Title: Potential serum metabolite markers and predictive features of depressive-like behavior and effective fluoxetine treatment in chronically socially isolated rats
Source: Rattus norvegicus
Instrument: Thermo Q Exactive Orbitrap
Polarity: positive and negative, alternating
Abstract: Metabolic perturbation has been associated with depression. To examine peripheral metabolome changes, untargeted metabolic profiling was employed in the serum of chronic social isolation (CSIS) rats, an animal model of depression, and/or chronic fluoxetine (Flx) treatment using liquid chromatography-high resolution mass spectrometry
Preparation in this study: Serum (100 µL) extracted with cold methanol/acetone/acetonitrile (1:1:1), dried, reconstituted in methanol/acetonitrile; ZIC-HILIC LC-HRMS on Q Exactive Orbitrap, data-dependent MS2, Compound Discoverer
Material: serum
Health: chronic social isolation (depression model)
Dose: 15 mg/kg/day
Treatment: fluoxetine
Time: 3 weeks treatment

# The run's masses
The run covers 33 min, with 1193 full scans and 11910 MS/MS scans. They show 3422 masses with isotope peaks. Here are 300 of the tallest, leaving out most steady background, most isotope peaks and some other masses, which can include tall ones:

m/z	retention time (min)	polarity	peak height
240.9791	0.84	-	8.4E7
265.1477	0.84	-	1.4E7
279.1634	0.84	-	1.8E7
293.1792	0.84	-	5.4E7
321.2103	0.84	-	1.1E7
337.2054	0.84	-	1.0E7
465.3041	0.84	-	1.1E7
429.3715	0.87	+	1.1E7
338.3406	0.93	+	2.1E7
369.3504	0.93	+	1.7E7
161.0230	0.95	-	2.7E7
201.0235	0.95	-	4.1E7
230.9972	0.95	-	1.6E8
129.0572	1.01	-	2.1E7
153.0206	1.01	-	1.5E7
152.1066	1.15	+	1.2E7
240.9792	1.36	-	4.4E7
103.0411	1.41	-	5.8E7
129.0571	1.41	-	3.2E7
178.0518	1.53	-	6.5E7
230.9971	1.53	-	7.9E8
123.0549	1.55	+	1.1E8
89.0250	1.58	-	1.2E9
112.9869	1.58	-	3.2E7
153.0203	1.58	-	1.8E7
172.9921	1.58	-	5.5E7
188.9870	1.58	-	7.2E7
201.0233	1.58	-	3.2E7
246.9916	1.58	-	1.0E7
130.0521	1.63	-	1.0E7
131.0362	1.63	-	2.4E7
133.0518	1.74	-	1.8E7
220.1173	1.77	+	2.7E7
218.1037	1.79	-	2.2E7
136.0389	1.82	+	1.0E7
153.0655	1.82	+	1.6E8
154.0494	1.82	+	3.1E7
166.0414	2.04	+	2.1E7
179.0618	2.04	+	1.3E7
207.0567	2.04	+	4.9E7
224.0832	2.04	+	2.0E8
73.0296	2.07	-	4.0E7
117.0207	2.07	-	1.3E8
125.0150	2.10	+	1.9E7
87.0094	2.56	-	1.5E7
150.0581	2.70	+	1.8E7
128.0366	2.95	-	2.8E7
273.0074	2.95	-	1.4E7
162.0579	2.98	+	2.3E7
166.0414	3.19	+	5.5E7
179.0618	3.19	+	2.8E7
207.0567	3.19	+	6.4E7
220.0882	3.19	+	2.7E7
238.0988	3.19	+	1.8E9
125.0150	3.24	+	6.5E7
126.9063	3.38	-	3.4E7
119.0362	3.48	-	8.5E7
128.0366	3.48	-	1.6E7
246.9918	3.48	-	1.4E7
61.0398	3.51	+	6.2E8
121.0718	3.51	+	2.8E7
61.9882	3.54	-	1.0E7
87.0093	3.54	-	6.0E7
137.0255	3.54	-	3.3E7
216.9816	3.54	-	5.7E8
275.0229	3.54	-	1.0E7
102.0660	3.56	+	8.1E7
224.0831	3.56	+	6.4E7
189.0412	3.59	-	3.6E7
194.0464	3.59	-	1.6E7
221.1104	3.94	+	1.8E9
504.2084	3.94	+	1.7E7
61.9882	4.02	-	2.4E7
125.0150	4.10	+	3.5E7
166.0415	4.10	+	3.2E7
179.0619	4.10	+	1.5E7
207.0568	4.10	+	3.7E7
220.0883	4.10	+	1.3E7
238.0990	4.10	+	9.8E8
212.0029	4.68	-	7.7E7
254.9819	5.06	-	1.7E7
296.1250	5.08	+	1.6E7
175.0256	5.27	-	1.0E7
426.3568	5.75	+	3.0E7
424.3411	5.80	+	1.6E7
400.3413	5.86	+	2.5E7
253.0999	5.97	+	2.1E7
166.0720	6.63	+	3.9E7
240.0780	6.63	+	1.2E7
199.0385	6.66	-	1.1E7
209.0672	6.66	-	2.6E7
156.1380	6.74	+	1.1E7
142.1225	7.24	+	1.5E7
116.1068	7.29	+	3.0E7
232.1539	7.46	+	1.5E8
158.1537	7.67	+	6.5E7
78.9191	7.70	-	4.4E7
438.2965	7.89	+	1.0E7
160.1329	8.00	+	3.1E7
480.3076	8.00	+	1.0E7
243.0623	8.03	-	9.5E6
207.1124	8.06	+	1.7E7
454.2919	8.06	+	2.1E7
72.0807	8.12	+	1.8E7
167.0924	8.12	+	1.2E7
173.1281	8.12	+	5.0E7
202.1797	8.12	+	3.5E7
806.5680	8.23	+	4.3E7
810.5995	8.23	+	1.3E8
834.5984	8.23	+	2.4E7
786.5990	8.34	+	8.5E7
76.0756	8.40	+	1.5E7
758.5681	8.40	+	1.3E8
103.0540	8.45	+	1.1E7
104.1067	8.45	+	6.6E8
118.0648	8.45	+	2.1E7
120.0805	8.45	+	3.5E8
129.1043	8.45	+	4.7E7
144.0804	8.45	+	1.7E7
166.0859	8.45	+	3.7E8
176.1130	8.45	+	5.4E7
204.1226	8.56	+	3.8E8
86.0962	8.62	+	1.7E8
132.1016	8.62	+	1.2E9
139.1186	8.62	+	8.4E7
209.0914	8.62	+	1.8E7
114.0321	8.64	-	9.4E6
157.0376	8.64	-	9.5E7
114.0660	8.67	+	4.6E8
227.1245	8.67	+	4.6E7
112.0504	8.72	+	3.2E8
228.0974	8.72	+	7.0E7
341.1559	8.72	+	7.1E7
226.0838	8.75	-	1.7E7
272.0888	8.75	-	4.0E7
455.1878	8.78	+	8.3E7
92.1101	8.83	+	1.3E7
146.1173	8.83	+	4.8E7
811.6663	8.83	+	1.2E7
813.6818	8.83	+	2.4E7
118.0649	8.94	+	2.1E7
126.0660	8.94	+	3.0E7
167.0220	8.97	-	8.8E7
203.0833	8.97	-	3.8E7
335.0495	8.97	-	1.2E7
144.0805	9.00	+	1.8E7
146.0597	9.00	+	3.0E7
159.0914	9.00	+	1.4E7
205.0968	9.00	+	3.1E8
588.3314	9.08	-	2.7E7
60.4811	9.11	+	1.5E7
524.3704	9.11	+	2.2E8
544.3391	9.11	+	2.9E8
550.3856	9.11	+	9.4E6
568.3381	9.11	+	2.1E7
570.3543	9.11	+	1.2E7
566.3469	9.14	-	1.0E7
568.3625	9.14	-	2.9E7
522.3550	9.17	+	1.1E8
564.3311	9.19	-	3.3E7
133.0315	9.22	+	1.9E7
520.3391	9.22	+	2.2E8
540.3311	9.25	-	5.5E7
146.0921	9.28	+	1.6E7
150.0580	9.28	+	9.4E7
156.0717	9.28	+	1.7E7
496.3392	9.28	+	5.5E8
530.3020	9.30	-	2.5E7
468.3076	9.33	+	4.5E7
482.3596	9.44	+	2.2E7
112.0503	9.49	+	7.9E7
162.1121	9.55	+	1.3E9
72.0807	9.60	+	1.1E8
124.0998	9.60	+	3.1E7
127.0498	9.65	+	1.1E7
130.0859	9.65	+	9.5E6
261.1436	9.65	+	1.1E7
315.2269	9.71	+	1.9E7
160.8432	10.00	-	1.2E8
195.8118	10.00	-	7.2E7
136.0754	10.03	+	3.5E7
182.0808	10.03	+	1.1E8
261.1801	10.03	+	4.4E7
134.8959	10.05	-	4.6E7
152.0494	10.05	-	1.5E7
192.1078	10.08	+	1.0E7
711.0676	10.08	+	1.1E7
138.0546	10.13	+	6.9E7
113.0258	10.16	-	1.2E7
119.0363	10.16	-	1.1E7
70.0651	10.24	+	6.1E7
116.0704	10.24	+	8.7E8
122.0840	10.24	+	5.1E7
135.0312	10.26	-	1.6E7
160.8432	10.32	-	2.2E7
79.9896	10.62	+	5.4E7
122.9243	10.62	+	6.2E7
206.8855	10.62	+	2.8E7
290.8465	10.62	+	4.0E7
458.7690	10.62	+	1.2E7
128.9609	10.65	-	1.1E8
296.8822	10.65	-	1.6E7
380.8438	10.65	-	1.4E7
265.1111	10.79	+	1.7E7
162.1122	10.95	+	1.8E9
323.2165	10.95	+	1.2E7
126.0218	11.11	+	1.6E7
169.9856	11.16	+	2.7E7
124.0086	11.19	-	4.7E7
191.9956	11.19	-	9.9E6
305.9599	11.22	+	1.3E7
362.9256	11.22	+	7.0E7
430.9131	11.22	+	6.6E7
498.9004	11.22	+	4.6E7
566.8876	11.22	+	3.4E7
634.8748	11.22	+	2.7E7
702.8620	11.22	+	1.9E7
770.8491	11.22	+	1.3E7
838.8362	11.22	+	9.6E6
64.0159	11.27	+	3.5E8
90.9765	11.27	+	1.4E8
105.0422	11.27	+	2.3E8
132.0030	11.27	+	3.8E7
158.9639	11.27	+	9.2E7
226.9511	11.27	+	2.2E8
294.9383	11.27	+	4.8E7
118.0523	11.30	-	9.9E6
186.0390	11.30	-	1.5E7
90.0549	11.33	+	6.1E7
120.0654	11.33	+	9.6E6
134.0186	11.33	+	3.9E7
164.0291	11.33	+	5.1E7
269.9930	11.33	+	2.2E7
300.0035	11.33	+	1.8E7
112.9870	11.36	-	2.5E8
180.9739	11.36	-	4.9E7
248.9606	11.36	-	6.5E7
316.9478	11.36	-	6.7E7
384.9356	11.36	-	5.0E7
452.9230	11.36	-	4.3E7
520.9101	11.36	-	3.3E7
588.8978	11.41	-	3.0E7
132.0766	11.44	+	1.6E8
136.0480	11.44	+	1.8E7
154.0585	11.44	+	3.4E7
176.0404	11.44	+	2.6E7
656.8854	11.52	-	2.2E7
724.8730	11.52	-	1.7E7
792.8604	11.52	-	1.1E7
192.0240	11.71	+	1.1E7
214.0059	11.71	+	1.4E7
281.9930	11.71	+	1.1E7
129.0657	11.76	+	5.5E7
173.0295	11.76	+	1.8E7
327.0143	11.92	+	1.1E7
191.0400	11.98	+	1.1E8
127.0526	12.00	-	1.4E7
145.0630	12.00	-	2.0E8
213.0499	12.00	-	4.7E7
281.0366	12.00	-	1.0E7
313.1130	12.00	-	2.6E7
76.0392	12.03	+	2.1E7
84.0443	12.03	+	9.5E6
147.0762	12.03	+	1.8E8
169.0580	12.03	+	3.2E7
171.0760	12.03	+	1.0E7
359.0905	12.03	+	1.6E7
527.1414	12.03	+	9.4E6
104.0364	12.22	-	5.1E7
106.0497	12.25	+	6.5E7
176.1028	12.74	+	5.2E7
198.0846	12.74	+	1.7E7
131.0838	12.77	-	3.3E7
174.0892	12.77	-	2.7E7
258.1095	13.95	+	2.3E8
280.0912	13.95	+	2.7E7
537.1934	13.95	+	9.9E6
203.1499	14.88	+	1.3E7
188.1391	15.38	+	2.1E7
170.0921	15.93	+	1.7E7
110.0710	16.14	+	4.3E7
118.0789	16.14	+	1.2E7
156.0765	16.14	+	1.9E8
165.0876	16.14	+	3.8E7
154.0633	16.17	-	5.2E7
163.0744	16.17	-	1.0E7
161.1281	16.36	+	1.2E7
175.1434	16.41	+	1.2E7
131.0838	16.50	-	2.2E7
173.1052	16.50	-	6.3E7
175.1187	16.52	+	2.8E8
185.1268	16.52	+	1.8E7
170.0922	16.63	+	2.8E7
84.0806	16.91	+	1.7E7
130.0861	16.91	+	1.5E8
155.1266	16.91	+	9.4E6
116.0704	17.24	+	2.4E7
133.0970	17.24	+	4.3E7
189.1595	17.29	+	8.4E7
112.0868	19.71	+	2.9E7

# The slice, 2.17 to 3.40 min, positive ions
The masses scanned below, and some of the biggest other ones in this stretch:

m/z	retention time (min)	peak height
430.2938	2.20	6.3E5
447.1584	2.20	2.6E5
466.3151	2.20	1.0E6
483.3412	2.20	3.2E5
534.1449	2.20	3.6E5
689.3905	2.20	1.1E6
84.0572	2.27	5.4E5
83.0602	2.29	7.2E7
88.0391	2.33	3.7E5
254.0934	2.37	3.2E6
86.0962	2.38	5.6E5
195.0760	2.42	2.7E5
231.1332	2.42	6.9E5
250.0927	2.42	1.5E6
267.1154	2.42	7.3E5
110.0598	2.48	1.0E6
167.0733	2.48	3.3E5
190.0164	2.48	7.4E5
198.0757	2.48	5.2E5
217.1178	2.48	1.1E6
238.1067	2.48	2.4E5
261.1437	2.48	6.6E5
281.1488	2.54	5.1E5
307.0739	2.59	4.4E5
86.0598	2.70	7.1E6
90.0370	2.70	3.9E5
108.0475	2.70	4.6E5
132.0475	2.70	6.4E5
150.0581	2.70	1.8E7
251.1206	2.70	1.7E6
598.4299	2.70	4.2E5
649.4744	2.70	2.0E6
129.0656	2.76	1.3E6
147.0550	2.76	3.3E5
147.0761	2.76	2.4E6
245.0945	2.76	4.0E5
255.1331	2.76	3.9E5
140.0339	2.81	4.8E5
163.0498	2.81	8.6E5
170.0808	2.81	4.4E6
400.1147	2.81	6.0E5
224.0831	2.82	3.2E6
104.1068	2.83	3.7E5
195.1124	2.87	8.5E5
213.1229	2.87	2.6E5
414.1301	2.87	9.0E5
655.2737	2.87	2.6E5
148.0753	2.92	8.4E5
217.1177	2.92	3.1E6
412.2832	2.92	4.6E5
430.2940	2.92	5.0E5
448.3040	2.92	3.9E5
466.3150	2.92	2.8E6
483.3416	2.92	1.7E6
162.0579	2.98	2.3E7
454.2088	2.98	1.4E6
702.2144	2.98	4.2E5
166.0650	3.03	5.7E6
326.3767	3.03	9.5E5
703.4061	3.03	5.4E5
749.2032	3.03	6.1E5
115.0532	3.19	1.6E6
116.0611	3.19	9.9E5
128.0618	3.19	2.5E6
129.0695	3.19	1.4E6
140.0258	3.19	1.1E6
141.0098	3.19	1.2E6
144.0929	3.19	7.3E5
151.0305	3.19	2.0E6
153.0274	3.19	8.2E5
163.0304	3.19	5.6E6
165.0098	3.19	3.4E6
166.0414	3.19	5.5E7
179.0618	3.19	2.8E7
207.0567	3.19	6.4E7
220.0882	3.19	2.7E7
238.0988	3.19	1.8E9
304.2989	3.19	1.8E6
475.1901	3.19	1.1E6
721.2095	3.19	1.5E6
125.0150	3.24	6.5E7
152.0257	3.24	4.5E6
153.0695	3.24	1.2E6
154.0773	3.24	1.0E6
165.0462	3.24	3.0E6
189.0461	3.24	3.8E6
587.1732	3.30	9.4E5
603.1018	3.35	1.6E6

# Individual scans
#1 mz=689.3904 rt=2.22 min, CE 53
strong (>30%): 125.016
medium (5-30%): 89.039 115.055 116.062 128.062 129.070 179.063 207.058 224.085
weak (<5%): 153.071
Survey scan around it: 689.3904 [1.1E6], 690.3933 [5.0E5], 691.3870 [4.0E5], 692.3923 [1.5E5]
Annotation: No formula scored well. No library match.

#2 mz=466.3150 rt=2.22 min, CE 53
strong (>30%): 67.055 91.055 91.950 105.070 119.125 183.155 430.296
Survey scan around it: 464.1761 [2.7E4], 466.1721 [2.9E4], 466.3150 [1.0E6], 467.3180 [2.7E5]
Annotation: Best ion formula, uncertain: C26H44NO6+.
Annotated peaks:
- 67.055 C5H7+
- 91.055 C7H7+
- 105.070 C8H9+
- 430.296 C26H40NO4+ (loss of 2 H2O)

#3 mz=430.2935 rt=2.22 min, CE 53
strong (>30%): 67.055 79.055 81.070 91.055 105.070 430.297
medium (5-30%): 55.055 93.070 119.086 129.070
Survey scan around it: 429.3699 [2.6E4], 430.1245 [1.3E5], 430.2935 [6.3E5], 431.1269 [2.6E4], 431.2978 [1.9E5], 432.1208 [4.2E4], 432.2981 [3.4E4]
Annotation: Best ion formula, uncertain: C26H40NO4+.
Annotated peaks:
- 55.055 C4H7+
- 67.055 C5H7+
- 79.055 C6H7+
- 81.070 C6H9+
- 91.055 C7H7+
- 93.070 C7H9+
- 105.070 C8H9+
- 119.086 C9H11+
- 129.070 C10H9+
- 430.297 precursor

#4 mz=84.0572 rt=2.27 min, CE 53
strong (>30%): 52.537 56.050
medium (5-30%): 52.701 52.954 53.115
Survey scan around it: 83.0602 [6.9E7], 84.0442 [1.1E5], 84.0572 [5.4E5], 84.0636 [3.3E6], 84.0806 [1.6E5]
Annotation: Likely formula C3H5N3 ([M+H]+, ion C3H6N3+). The spectrum may be mixed.

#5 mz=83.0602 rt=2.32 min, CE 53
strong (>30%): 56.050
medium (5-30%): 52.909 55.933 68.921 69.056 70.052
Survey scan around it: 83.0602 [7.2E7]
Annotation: Likely formula C4H6N2 ([M+H]+, ion C4H7N2+).
Annotated peaks:
- 56.050 C3H6N+ (loss of HCN)
Possible structures for C4H6N2 [M+H]+ (probability):
- 0.46 Fomepizole, Cc1cn[nH]c1
- 0.12 1-Methylimidazole, Cn1ccnc1
- 0.06 4-methylimidazole, Cc1cnc[nH]1
- 0.36 not listed

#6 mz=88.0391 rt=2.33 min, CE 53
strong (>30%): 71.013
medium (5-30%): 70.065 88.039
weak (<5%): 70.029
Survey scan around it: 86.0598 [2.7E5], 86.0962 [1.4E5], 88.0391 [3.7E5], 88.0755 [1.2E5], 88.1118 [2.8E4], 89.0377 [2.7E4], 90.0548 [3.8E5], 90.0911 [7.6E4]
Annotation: The ion is C3H6NO2+.
Annotated peaks:
- 71.013 C3H3O2+ (loss of NH3)
- 88.039 precursor

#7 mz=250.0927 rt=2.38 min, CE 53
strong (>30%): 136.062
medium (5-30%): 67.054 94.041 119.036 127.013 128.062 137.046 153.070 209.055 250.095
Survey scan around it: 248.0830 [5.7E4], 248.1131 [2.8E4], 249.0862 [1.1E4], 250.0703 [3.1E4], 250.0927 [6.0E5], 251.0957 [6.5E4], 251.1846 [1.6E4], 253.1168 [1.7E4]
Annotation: Likely formula C10H11N5O3 ([M+H]+, ion C10H12N5O3+). Likely class: Imidazopyrimidines.
Annotated peaks:
- 67.054 C5H7+
- 94.041 C4H4N3+
- 119.036 C5H3N4+
- 136.062 C5H6N5+
- 137.046 C5H5N4O+
- 209.055 C7H7N5O3+•
- 250.095 precursor
Possible structures for C10H11N5O3 [M+H]+ (probability):
- 0.13 Nc1ncnc2c1ncn2C1C=C(O)C(CO)O1 (in silico)
- 0.11 Nc1ncnc2c1ncn2C1OC(CO)C=C1O
- 0.07 Nc1ncnc2c1ncn2C1OC(CO)C2OC21
- 0.69 not listed

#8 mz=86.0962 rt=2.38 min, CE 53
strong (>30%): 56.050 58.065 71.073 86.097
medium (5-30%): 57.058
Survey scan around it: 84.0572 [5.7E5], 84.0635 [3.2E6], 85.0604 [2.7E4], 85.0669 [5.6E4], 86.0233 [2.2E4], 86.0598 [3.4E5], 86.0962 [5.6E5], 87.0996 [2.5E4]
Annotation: The ion is C5H12N+. Likely class: Organonitrogen compounds.
Annotated peaks:
- 56.050 C3H6N+ (loss of C2H6)
- 58.065 C3H8N+ (loss of C2H4)
- 86.097 precursor

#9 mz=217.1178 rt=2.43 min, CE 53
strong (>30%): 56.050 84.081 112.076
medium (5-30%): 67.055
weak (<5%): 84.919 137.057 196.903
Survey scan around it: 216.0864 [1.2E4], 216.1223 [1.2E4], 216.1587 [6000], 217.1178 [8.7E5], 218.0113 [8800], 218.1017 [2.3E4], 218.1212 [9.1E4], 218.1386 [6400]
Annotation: Likely formula C9H16N2O4 ([M+H]+, ion C9H17N2O4+). Likely class: Carboxylic acids and derivatives.
Annotated peaks:
- 56.050 C3H6N+
- 67.055 C5H7+
- 84.081 C5H10N+
- 112.076 C6H10NO+
Possible structures for C9H16N2O4 [M+H]+ (probability):
- 0.15 2-acetamido-6-formamidohexanoic acid, CC(=O)NC(CCCCNC=O)C(=O)O (in silico)
- 0.03 2,5-Bis(acetylamino)pentanoic acid, CC(=O)NCCCC(NC(C)=O)C(=O)O
- 0.03 6-acetamido-2-formamidohexanoic acid, CC(=O)NCCCCC(NC=O)C(=O)O
- 0.79 not listed

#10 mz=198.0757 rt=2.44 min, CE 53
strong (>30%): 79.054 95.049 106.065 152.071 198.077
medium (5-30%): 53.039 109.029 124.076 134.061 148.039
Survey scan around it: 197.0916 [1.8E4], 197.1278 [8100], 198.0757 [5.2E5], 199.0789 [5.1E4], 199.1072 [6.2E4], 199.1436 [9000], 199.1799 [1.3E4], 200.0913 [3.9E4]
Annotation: Likely formula C9H11NO4 ([M+H]+, ion C9H12NO4+).
Annotated peaks:
- 53.039 C4H5+
- 79.054 C6H7+
- 95.049 C6H7O+
- 106.065 C7H8N+ (loss of C2H4O4)
- 109.029 C6H5O2+ (loss of C3H7NO2)
- 124.076 C7H10NO+ (loss of C2H2O3)
- 134.061 C8H8NO+ (loss of CH2O2 + H2O)
- 148.039 C8H6NO2+
- 152.071 C8H10NO2+ (loss of CH2O2)
- 198.077 precursor
Possible structures for C9H11NO4 [M+H]+ (probability):
- 0.07 dopa, NC(Cc1ccc(O)c(O)c1)C(=O)O
- 0.05 2-(4-hydroxy-3,5-dimethyl-6-oxo-1H-pyridin-2-yl)acetic acid, Cc1c(O)nc(CC(=O)O)c(C)c1O
- 0.04 CC=C1C=C(C(=O)O)NC(C(=O)O)C1 (in silico)
- 0.84 not listed

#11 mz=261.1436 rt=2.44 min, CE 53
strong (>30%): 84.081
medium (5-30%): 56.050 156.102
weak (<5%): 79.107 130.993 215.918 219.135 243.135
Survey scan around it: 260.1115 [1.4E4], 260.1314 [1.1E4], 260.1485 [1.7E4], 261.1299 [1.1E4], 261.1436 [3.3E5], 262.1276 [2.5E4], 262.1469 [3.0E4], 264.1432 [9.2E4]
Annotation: The ion is C11H21N2O5+. Likely class: Carboxylic acids and derivatives.
Annotated peaks:
- 56.050 C3H6N+
- 84.081 C5H10N+
- 156.102 C8H14NO2+
- 219.135 C9H19N2O4+ (loss of C2H2O)
Possible structures for C11H20N2O5 [M+H]+ (probability):
- 0.12 CC(=O)NC(CCCCNC(C)C(=O)O)C(=O)O
- 0.88 not listed

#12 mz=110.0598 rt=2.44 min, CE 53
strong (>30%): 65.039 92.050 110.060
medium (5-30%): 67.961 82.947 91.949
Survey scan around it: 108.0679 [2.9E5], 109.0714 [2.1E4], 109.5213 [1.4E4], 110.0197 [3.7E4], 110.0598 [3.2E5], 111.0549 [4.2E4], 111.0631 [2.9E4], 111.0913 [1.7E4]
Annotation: The ion is C6H8NO+.
Annotated peaks:
- 65.039 C5H5+ (loss of CH3NO)
- 92.050 C6H6N+ (loss of H2O)
- 110.060 precursor

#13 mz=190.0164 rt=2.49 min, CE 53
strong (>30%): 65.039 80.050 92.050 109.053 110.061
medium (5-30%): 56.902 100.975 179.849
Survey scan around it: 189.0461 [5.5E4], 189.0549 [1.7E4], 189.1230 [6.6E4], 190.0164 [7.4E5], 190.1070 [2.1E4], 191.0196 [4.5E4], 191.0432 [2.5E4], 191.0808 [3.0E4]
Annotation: Likely formula C6H7NO4S ([M+H]+, ion C6H8NO4S+). Likely class: Organic sulfuric acids and derivatives.
Annotated peaks:
- 65.039 C5H5+
- 80.050 C5H6N+
- 92.050 C6H6N+ (loss of H2O4S)
- 109.053 C6H7NO+•
- 110.061 C6H8NO+ (loss of SO3)
Possible structures for C6H7NO4S [M+H]+ (probability):
- 0.16 2-Aminophenyl sulfate, Nc1ccccc1OS(=O)(=O)O
- 0.05 4-aminophenyl hydrogen sulfate, Nc1ccc(OS(=O)(=O)O)cc1
- 0.79 not listed

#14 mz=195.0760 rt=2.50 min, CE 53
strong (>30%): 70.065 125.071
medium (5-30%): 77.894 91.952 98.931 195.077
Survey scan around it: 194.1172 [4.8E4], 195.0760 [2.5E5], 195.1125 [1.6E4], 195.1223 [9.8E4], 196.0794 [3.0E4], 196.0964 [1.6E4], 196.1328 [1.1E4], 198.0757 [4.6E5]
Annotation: The ion is C9H11N2O3+.
Annotated peaks:
- 70.065 C4H8N+
- 125.071 C6H9N2O+ (loss of C3H2O2)
- 195.077 precursor

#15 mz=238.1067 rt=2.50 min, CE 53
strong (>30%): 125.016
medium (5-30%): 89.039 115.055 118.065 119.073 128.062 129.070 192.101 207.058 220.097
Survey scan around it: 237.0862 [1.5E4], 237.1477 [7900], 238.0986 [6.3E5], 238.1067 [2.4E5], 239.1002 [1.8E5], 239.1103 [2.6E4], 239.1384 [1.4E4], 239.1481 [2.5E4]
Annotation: No formula scored well. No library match. The spectrum may be mixed.

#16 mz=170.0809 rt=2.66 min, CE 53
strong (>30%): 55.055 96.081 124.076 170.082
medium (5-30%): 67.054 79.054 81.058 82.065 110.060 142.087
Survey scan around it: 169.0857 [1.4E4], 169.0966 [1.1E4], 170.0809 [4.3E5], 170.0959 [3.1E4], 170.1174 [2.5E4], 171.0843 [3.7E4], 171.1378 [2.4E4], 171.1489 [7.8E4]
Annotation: The ion is C8H12NO3+.
Annotated peaks:
- 55.055 C4H7+
- 67.054 C5H7+
- 79.054 C6H7+ (loss of C2H5NO3)
- 82.065 C5H8N+ (loss of C3H4O3)
- 96.081 C6H10N+ (loss of C2H2O3)
- 110.060 C6H8NO+ (loss of C2H4O2)
- 124.076 C7H10NO+ (loss of CH2O2)
- 142.087 C7H12NO2+ (loss of CO)
- 170.082 precursor

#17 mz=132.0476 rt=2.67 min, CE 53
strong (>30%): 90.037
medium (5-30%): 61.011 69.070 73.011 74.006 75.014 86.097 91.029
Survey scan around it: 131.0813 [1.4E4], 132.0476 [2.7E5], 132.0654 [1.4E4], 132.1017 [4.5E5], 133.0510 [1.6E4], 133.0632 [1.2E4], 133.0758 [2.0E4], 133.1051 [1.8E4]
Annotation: The ion is C5H10NOS+.
Annotated peaks:
- 61.011 C2H5S+ (loss of C3H5NO)
- 69.070 C5H9+ (loss of HNOS)
- 73.011 C3H5S+ (loss of C2H5NO)
- 74.006 C2H4NS+ (loss of C3H6O)
- 90.037 C3H8NS+ (loss of C2H2O)
Possible structures for C5H9NOS [M+H]+ (probability):
- 0.35 N-(2-methylsulfanylethenyl)acetamide, CSC=CNC(C)=O
- 0.65 not listed

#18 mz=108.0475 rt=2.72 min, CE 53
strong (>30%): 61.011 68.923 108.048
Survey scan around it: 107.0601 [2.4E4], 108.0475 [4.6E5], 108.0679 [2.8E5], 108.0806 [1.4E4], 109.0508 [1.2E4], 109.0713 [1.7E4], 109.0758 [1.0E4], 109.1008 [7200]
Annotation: The ion is C3H10NOS+. Another ion of the same compound would help confirm this.
Annotated peaks:
- 61.011 C2H5S+ (loss of CH5NO)
- 108.048 precursor

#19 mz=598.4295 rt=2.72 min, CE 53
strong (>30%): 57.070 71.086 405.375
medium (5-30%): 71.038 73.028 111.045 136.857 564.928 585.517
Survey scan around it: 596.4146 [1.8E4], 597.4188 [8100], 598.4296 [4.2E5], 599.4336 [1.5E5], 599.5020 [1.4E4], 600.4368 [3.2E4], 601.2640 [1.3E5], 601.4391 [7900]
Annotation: Likely formula C33H56O8 ([M+NH4]+, ion C33H60NO8+).
Annotated peaks:
- 57.070 C4H9+
- 71.086 C5H11+
- 73.028 C3H5O2+
- 111.045 C6H7O2+
- 405.375 C27H49O2+
Possible structures for C33H56O8 [M+NH4]+ (probability):
- 0.18 CCCCCCCCCCCCCCCCCCCCCc1cc(O)cc(OC2OC(C(=O)O)C(O)C(O)C2O)c1 (in silico)
- 0.82 not listed

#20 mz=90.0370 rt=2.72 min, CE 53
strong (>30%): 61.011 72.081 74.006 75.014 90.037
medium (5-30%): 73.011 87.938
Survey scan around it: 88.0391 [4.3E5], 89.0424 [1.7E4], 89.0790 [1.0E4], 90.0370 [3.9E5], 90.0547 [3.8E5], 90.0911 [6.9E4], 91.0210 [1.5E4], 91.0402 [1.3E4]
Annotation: Likely formula C3H7NS ([M+H]+, ion C3H8NS+). The spectrum may be mixed.
Annotated peaks:
- 61.011 C2H5S+ (loss of CH3N)
- 73.011 C3H5S+ (loss of NH3)
- 74.006 C2H4NS+ (loss of CH4)
- 90.037 precursor
Possible structures for C3H7NS [M+H]+ (probability):
- 0.08 2-methylsulfanylethanimine, CSCC=N
- 0.04 N-methylsulfanylethenamine, C=CNSC
- 0.04 methyl ethanimidothioate, CSC(C)=N
- 0.84 not listed

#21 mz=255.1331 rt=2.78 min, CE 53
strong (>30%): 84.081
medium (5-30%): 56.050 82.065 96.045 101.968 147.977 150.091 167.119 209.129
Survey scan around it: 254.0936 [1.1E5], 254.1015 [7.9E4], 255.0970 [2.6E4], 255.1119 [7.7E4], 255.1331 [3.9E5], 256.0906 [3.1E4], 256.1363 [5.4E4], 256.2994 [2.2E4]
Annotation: Likely formula C12H18N2O4 ([M+H]+, ion C12H19N2O4+). Likely class: Carboxylic acids and derivatives.
Annotated peaks:
- 56.050 C3H6N+
- 82.065 C5H8N+
- 84.081 C5H10N+
- 96.045 C5H6NO+
- 150.091 C9H12NO+
- 167.119 C9H15N2O+ (loss of C3H4O3)
- 209.129 C11H17N2O2+ (loss of CH2O2)
Possible structures for C12H18N2O4 [M+H]+ (probability):
- 0.43 2-acetamido-6-(5-oxo-2H-pyrrol-1-yl)hexanoic acid, CC(=O)NC(CCCCN1CC=CC1=O)C(=O)O
- 0.07 Pyridosine, Cc1cc(=O)c(O)cn1CCCCC(N)C(=O)O
- 0.04 CC#CC(=O)NCCCCC(NC(C)=O)C(=O)O (in silico)
- 0.46 not listed

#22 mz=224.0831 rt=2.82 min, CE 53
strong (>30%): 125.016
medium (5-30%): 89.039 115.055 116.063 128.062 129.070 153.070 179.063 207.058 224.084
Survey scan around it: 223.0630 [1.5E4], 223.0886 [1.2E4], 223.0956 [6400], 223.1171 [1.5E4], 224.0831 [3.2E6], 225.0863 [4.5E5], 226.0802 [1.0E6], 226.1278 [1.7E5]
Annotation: Tentative: Norketamine (C12H14ClNO, [M+H]+), NC1(c2ccccc2Cl)CCCCC1=O, or a close isomer. Belongs to Benzenoids > Benzene and substituted derivatives.
Annotated peaks:
- 115.055 C9H7+
- 125.016 C7H6Cl+ (loss of C5H9NO)
- 129.070 C10H9+ (loss of C2H6ClNO)
- 179.063 C11H12Cl+ (loss of CH3NO)
- 207.058 C12H12ClO+ (loss of NH3)
- 224.084 precursor

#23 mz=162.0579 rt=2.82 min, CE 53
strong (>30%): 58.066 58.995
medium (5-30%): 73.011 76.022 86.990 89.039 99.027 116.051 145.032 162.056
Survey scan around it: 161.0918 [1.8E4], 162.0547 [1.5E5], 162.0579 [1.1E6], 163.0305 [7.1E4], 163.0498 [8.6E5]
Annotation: Likely formula C6H11NO2S ([M+H]+, ion C6H12NO2S+). Likely class: Carboxylic acids and derivatives.
Annotated peaks:
- 58.066 C3H8N+
- 58.995 C2H3S+
- 73.011 C3H5S+ (loss of C3H7NO2)
- 76.022 C2H6NS+ (loss of C4H6O2)
- 86.990 C3H3OS+ (loss of C3H9NO)
- 99.027 C5H7S+ (loss of CH5NO2)
- 145.032 C6H9O2S+ (loss of NH3)
Possible structures for C6H11NO2S [M+H]+ (probability):
- 0.29 CC1(C)NC(C(=O)O)CS1
- 0.24 2-ethyl-1,3-thiazolidine-4-carboxylic acid, CCC1NC(C(=O)O)CS1
- 0.04 6-methylthiomorpholine-3-carboxylic acid, CC1CNC(C(=O)O)CS1
- 0.43 not listed

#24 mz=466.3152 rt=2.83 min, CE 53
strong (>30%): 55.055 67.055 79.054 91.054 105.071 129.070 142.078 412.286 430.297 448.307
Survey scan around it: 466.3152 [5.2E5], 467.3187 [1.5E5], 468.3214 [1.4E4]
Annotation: The ion is C26H44NO6+. Likely class: Steroids and steroid derivatives.
Annotated peaks:
- 55.055 C4H7+
- 67.055 C5H7+
- 79.054 C6H7+
- 91.054 C7H7+
- 105.071 C8H9+
- 129.070 C10H9+
- 142.078 C11H10+•
- 412.286 C26H38NO3+ (loss of 3 H2O)
- 430.297 C26H40NO4+ (loss of 2 H2O)
- 448.307 C26H42NO5+ (loss of H2O)

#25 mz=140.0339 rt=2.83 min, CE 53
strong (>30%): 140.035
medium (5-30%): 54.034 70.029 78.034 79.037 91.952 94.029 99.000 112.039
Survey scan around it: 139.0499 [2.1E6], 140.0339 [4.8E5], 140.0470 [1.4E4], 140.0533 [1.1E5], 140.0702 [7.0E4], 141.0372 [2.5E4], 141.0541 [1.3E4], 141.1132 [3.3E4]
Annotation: Likely formula C6H5NO3 ([M+H]+, ion C6H6NO3+).
Annotated peaks:
- 54.034 C3H4N+ (loss of C3H2O3)
- 70.029 C3H4NO+ (loss of C3H2O2)
- 78.034 C5H4N+ (loss of CH2O3)
- 94.029 C5H4NO+ (loss of CH2O2)
- 112.039 C5H6NO2+ (loss of CO)
- 140.035 precursor
Possible structures for C6H5NO3 [M+H]+ (probability):
- 0.46 4-Hydroxynicotinic acid, O=C(O)c1c[nH]ccc1=O
- 0.54 not listed

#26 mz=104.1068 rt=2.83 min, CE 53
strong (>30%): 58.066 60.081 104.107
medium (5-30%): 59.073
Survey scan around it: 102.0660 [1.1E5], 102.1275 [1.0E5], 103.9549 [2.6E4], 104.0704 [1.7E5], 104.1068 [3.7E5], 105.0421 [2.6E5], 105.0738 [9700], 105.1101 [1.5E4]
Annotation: C5H14NO, seen as [M]+; assigned to Choline, C[N+](C)(C)CCO. Likely class: Organonitrogen compounds.
Annotated peaks:
- 58.066 C3H8N+ dimethyliminium
- 60.081 C3H10N+ protonated trimethylamine
- 104.107 precursor
Possible structures for C5H14NO [M]+ (probability):
- 0.92 Choline, C[N+](C)(C)CCO
- 0.08 not listed

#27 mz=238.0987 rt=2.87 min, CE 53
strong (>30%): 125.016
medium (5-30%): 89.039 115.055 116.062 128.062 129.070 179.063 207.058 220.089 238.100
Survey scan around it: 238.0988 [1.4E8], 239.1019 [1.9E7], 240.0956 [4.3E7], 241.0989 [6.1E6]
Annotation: C13H16ClNO, seen as [M+H]+. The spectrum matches Ketamine, CNC1(c2ccccc2Cl)CCCCC1=O (MSI level 2). Belongs to Benzenoids / Benzene and substituted derivatives.
Annotated peaks:
- 89.039 C7H5+
- 115.055 C9H7+
- 125.016 C7H6Cl+ chlorobenzyl
- 129.070 C10H9+
- 238.100 precursor

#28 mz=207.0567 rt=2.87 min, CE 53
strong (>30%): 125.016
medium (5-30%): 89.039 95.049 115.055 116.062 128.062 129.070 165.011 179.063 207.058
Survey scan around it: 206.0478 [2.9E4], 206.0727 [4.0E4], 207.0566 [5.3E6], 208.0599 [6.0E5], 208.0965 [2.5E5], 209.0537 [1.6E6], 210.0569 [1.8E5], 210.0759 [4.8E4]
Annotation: The ion is C12H12ClO+.
Annotated peaks:
- 89.039 C7H5+
- 95.049 C6H7O+
- 115.055 C9H7+ (loss of C3H5ClO)
- 116.062 C9H8+•
- 125.016 C7H6Cl+ (loss of C5H6O)
- 128.062 C10H8+•
- 129.070 C10H9+ (loss of C2H3ClO)
- 165.011 C9H6ClO+ (loss of C3H6)
- 179.063 C11H12Cl+ (loss of CO)
- 207.058 precursor
Possible structures for C12H13ClO2 [M+H-H2O]+ (probability):
- 0.15 2-(2-chlorophenyl)-2-hydroxycyclohexan-1-one, O=C1CCCCC1(O)c1ccccc1Cl
- 0.85 not listed

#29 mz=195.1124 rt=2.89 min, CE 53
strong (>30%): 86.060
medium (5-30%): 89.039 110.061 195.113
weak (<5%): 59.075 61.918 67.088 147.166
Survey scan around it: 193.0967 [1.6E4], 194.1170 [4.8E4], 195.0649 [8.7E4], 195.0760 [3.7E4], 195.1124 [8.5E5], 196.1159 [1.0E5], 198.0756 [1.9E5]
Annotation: The ion is C10H15N2O2+.
Annotated peaks:
- 86.060 C4H8NO+
- 89.039 C7H5+
- 110.061 C6H8NO+ (loss of C4H7NO)
- 195.113 precursor

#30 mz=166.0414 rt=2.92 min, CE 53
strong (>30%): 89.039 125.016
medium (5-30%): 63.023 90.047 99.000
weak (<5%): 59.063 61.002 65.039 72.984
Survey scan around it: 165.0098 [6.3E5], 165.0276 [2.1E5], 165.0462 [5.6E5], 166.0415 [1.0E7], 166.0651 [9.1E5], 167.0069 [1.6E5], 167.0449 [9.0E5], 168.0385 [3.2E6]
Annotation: The ion is C9H9ClN+. Likely class: Benzene and substituted derivatives.
Annotated peaks:
- 63.023 C5H3+
- 89.039 C7H5+ (loss of C2H4ClN)
- 90.047 C7H6+•
- 99.000 C5H4Cl+ (loss of C4H5N)
- 125.016 C7H6Cl+ (loss of C2H3N)

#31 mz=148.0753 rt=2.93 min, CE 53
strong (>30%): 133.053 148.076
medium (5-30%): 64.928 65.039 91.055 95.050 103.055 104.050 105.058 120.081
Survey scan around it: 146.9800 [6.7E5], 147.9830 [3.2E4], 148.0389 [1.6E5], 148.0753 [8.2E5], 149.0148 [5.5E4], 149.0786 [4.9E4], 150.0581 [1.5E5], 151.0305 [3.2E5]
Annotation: Likely formula C9H9NO ([M+H]+, ion C9H10NO+). Likely class: Indoles and derivatives.
Annotated peaks:
- 65.039 C5H5+ (loss of C4H5NO)
- 91.055 C7H7+ (loss of C2H3NO)
- 95.050 C6H7O+ (loss of C3H3N)
- 103.055 C8H7+ (loss of CH3NO)
- 104.050 C7H6N+ (loss of C2H4O)
- 105.058 C7H7N+•
- 120.081 C8H10N+ (loss of CO)
- 133.053 C8H7NO+•
- 148.076 precursor

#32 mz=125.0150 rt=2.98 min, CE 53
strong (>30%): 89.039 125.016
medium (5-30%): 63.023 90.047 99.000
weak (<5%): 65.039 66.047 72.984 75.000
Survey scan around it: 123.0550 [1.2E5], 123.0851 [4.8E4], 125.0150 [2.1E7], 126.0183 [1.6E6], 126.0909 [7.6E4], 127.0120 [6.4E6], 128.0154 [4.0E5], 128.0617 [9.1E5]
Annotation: Appears at about the same time as scan 27, which has this ion among its fragments, so it may be a piece formed before the scan. From this scan alone: The ion is C7H6Cl+.
Annotated peaks:
- 63.023 C5H3+ (loss of C2H3Cl)
- 65.039 C5H5+ (loss of C2HCl)
- 72.984 C3H2Cl+ (loss of C4H4)
- 75.000 C3H4Cl+ (loss of C4H2)
- 89.039 C7H5+ (loss of HCl)
- 90.047 C7H6+•
- 99.000 C5H4Cl+ (loss of C2H2)
- 125.016 precursor

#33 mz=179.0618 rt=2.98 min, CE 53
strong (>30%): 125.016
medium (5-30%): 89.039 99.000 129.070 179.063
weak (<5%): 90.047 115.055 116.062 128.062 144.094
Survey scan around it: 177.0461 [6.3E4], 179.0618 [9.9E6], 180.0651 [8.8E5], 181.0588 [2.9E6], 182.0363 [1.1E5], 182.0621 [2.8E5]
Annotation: The ion is C11H12Cl+. Likely class: Benzene and substituted derivatives.
Annotated peaks:
- 89.039 C7H5+ (loss of C4H7Cl)
- 99.000 C5H4Cl+ (loss of C6H8)
- 115.055 C9H7+ (loss of C2H5Cl)
- 125.016 C7H6Cl+ (loss of C4H6)
- 129.070 C10H9+ (loss of CH3Cl)
- 179.063 precursor

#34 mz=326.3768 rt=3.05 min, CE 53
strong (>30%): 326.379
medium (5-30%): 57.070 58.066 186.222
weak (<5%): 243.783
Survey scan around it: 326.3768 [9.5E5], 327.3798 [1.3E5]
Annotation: [M]+ of C22H48N; a weak lead is Didecyl-dimethylammonium, CCCCCCCCCC[N+](C)(C)CCCCCCCCCC or something close to it. Likely class: Organonitrogen compounds.
Annotated peaks:
- 57.070 C4H9+
- 58.066 C3H8N+
- 186.222 C12H28N+
- 326.379 precursor

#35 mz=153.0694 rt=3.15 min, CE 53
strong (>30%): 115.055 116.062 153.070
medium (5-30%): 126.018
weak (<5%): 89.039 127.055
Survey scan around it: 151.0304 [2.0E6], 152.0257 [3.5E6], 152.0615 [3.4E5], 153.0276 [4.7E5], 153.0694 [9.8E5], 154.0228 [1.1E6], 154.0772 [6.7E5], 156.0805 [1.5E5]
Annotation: The ion is C12H9+.
Annotated peaks:
- 89.039 C7H5+ (loss of C5H4)
- 115.055 C9H7+ (loss of C3H2)
- 127.055 C10H7+ (loss of C2H2)
- 153.070 precursor

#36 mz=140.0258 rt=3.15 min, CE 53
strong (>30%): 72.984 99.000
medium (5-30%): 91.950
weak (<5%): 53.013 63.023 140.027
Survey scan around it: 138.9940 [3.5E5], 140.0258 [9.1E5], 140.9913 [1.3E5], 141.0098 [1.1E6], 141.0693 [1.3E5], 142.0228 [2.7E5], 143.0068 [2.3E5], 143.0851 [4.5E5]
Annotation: Best ion formula, uncertain: C7H7ClN+.
Annotated peaks:
- 63.023 C5H3+ (loss of C2H4ClN)
- 72.984 C3H2Cl+ (loss of C4H5N)
- 99.000 C5H4Cl+ (loss of C2H3N)
- 140.027 precursor

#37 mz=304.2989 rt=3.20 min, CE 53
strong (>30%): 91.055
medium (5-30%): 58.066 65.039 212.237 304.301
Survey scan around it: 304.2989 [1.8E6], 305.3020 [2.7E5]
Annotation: [M]+ of C21H38N: Benzododecinium, CCCCCCCCCCCC[N+](C)(C)Cc1ccccc1, or an isomer much like it. Likely class: Benzene and substituted derivatives.
Annotated peaks:
- 58.066 C3H8N+
- 65.039 C5H5+
- 91.055 C7H7+
- 212.237 C14H30N+ (loss of C7H8)
- 304.301 precursor

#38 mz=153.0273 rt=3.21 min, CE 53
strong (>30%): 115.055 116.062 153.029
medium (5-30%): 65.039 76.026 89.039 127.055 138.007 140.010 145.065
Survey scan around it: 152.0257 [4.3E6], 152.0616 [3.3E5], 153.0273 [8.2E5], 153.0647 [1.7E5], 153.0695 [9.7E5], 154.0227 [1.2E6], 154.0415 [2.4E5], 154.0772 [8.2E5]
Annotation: No formula scored well. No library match. The spectrum may be mixed.

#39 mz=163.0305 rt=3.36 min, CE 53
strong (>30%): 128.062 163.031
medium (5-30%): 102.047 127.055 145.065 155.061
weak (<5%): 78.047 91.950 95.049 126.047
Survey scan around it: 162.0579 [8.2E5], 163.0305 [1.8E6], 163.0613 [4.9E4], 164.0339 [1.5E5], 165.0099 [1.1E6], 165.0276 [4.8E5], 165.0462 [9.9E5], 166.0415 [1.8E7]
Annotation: Likely formula C10H7Cl ([M+H]+, ion C10H8Cl+).
Annotated peaks:
- 127.055 C10H7+ (loss of HCl)
- 128.062 C10H8+•
- 163.031 precursor

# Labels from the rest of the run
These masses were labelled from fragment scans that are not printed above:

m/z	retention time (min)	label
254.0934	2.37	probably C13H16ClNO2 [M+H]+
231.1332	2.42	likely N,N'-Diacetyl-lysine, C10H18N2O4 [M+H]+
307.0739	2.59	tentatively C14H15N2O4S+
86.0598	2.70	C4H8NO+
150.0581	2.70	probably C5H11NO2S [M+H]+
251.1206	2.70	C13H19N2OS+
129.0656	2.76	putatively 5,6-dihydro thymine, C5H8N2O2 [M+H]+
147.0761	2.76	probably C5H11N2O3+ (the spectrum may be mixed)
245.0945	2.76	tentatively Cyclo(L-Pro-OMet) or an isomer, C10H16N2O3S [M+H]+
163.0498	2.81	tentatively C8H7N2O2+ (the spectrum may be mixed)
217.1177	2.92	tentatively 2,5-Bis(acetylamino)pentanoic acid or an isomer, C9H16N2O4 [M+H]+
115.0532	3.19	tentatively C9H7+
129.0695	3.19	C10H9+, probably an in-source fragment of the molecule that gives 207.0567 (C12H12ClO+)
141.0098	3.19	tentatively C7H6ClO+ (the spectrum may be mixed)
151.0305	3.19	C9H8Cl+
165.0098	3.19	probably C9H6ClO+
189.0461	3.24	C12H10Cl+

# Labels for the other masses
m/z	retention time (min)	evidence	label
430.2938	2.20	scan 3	tentatively C26H40NO4+
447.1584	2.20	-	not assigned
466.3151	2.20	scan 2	tentatively C26H44NO6+
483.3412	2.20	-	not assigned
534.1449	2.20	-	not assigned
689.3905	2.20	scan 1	not assigned
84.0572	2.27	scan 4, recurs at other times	probably C3H5N3 [M+H]+ (the spectrum may be mixed) (perhaps background, or a peak's tail)
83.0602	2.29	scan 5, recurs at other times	probably C4H6N2 [M+H]+ (perhaps background, or a peak's tail)
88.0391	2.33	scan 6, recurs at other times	C3H6NO2+ (perhaps background, or a peak's tail)
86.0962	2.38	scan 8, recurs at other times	C5H12N+ (perhaps background, or a peak's tail)
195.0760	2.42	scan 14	C9H11N2O3+
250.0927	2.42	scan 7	probably C10H11N5O3 [M+H]+
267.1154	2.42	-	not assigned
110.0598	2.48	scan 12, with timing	C6H8NO+, probably an in-source fragment of the molecule that gives 190.0164 (C6H7NO4S)
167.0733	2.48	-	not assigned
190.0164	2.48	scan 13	probably C6H7NO4S [M+H]+
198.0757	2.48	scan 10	probably C9H11NO4 [M+H]+
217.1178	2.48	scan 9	probably C9H16N2O4 [M+H]+
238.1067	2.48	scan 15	not assigned
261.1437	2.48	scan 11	C11H21N2O5+
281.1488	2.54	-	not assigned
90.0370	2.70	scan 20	probably C3H7NS [M+H]+ (the spectrum may be mixed)
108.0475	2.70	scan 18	probably C3H10NOS+
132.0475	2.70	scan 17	C5H10NOS+
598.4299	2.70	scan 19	probably C33H56O8 [M+NH4]+
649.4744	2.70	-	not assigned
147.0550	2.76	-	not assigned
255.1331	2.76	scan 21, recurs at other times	probably C12H18N2O4 [M+H]+ (perhaps background, or a peak's tail)
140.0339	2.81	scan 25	probably C6H5NO3 [M+H]+
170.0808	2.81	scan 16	C8H12NO3+
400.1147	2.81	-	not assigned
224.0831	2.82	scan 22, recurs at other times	tentatively Norketamine or an isomer, C12H14ClNO [M+H]+ (perhaps background, or a peak's tail)
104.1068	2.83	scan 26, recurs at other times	Choline, C5H14NO [M]+ (perhaps background, or a peak's tail)
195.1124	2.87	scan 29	C10H15N2O2+
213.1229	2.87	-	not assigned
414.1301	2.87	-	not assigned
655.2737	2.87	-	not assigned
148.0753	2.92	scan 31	probably C9H9NO [M+H]+
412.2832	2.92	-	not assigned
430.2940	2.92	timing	probably [M+H-2H2O]+ of the molecule that gives 466.3150 (C26H43NO6)
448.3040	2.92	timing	probably [M+H-H2O]+ of the molecule that gives 466.3150 (C26H43NO6)
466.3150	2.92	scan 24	C26H44NO6+, which with 483.3416, 448.3040 and 430.2940 fits [M+H]+ of C26H43NO6
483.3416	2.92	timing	probably [M+NH4]+ of the molecule that gives 466.3150 (C26H43NO6)
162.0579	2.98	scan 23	probably C6H11NO2S [M+H]+
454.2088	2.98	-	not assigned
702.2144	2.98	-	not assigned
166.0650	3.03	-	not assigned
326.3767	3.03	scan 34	tentatively Didecyl-dimethylammonium or an isomer, C22H48N [M]+, usually a lab contaminant
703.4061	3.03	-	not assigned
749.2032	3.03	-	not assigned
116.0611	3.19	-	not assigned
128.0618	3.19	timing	probably an in-source fragment of the molecule that gives 163.0304 (C10H7Cl)
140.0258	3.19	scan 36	tentatively C7H7ClN+
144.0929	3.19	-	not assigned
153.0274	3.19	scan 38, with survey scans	probably an isotope peak of 151.0305
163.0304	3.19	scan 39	probably C10H7Cl [M+H]+
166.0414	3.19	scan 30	C9H9ClN+
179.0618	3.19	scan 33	C11H12Cl+
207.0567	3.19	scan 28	C12H12ClO+
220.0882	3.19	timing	probably [M+H-H2O]+ of the molecule that gives 238.0988 (putatively Ketamine)
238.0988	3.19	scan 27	putatively Ketamine, C13H16ClNO [M+H]+
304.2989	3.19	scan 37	Benzododecinium or an isomer, C21H38N [M]+, usually a lab contaminant
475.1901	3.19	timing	probably [2M+H]+ of the molecule that gives 238.0988 (putatively Ketamine)
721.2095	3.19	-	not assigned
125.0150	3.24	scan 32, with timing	C7H6Cl+, probably an in-source fragment of the molecule that gives 238.0988 (putatively Ketamine)
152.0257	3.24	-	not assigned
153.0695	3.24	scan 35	C12H9+
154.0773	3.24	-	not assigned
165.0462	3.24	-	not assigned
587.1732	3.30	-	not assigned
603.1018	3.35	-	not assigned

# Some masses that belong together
- At 2.48 min, 2 masses probably come from one molecule, C6H7NO4S: 190.0164 [M+H]+ and 110.0598 fragment.
- At 2.92 min, 4 masses probably come from one molecule, C26H43NO6: 466.3150 [M+H]+, 483.3416 [M+NH4]+, 448.3040 [M+H-H2O]+ and 430.2940 [M+H-2H2O]+.
- At 3.19 min, 4 masses probably come from one molecule, putatively Ketamine (C13H16ClNO): 238.0988 [M+H]+, 220.0882 [M+H-H2O]+, 475.1901 [2M+H]+ and 125.0150 fragment.
- At 3.19 min, 2 masses probably come from one molecule, C10H7Cl: 163.0304 [M+H]+ and 128.0618 fragment.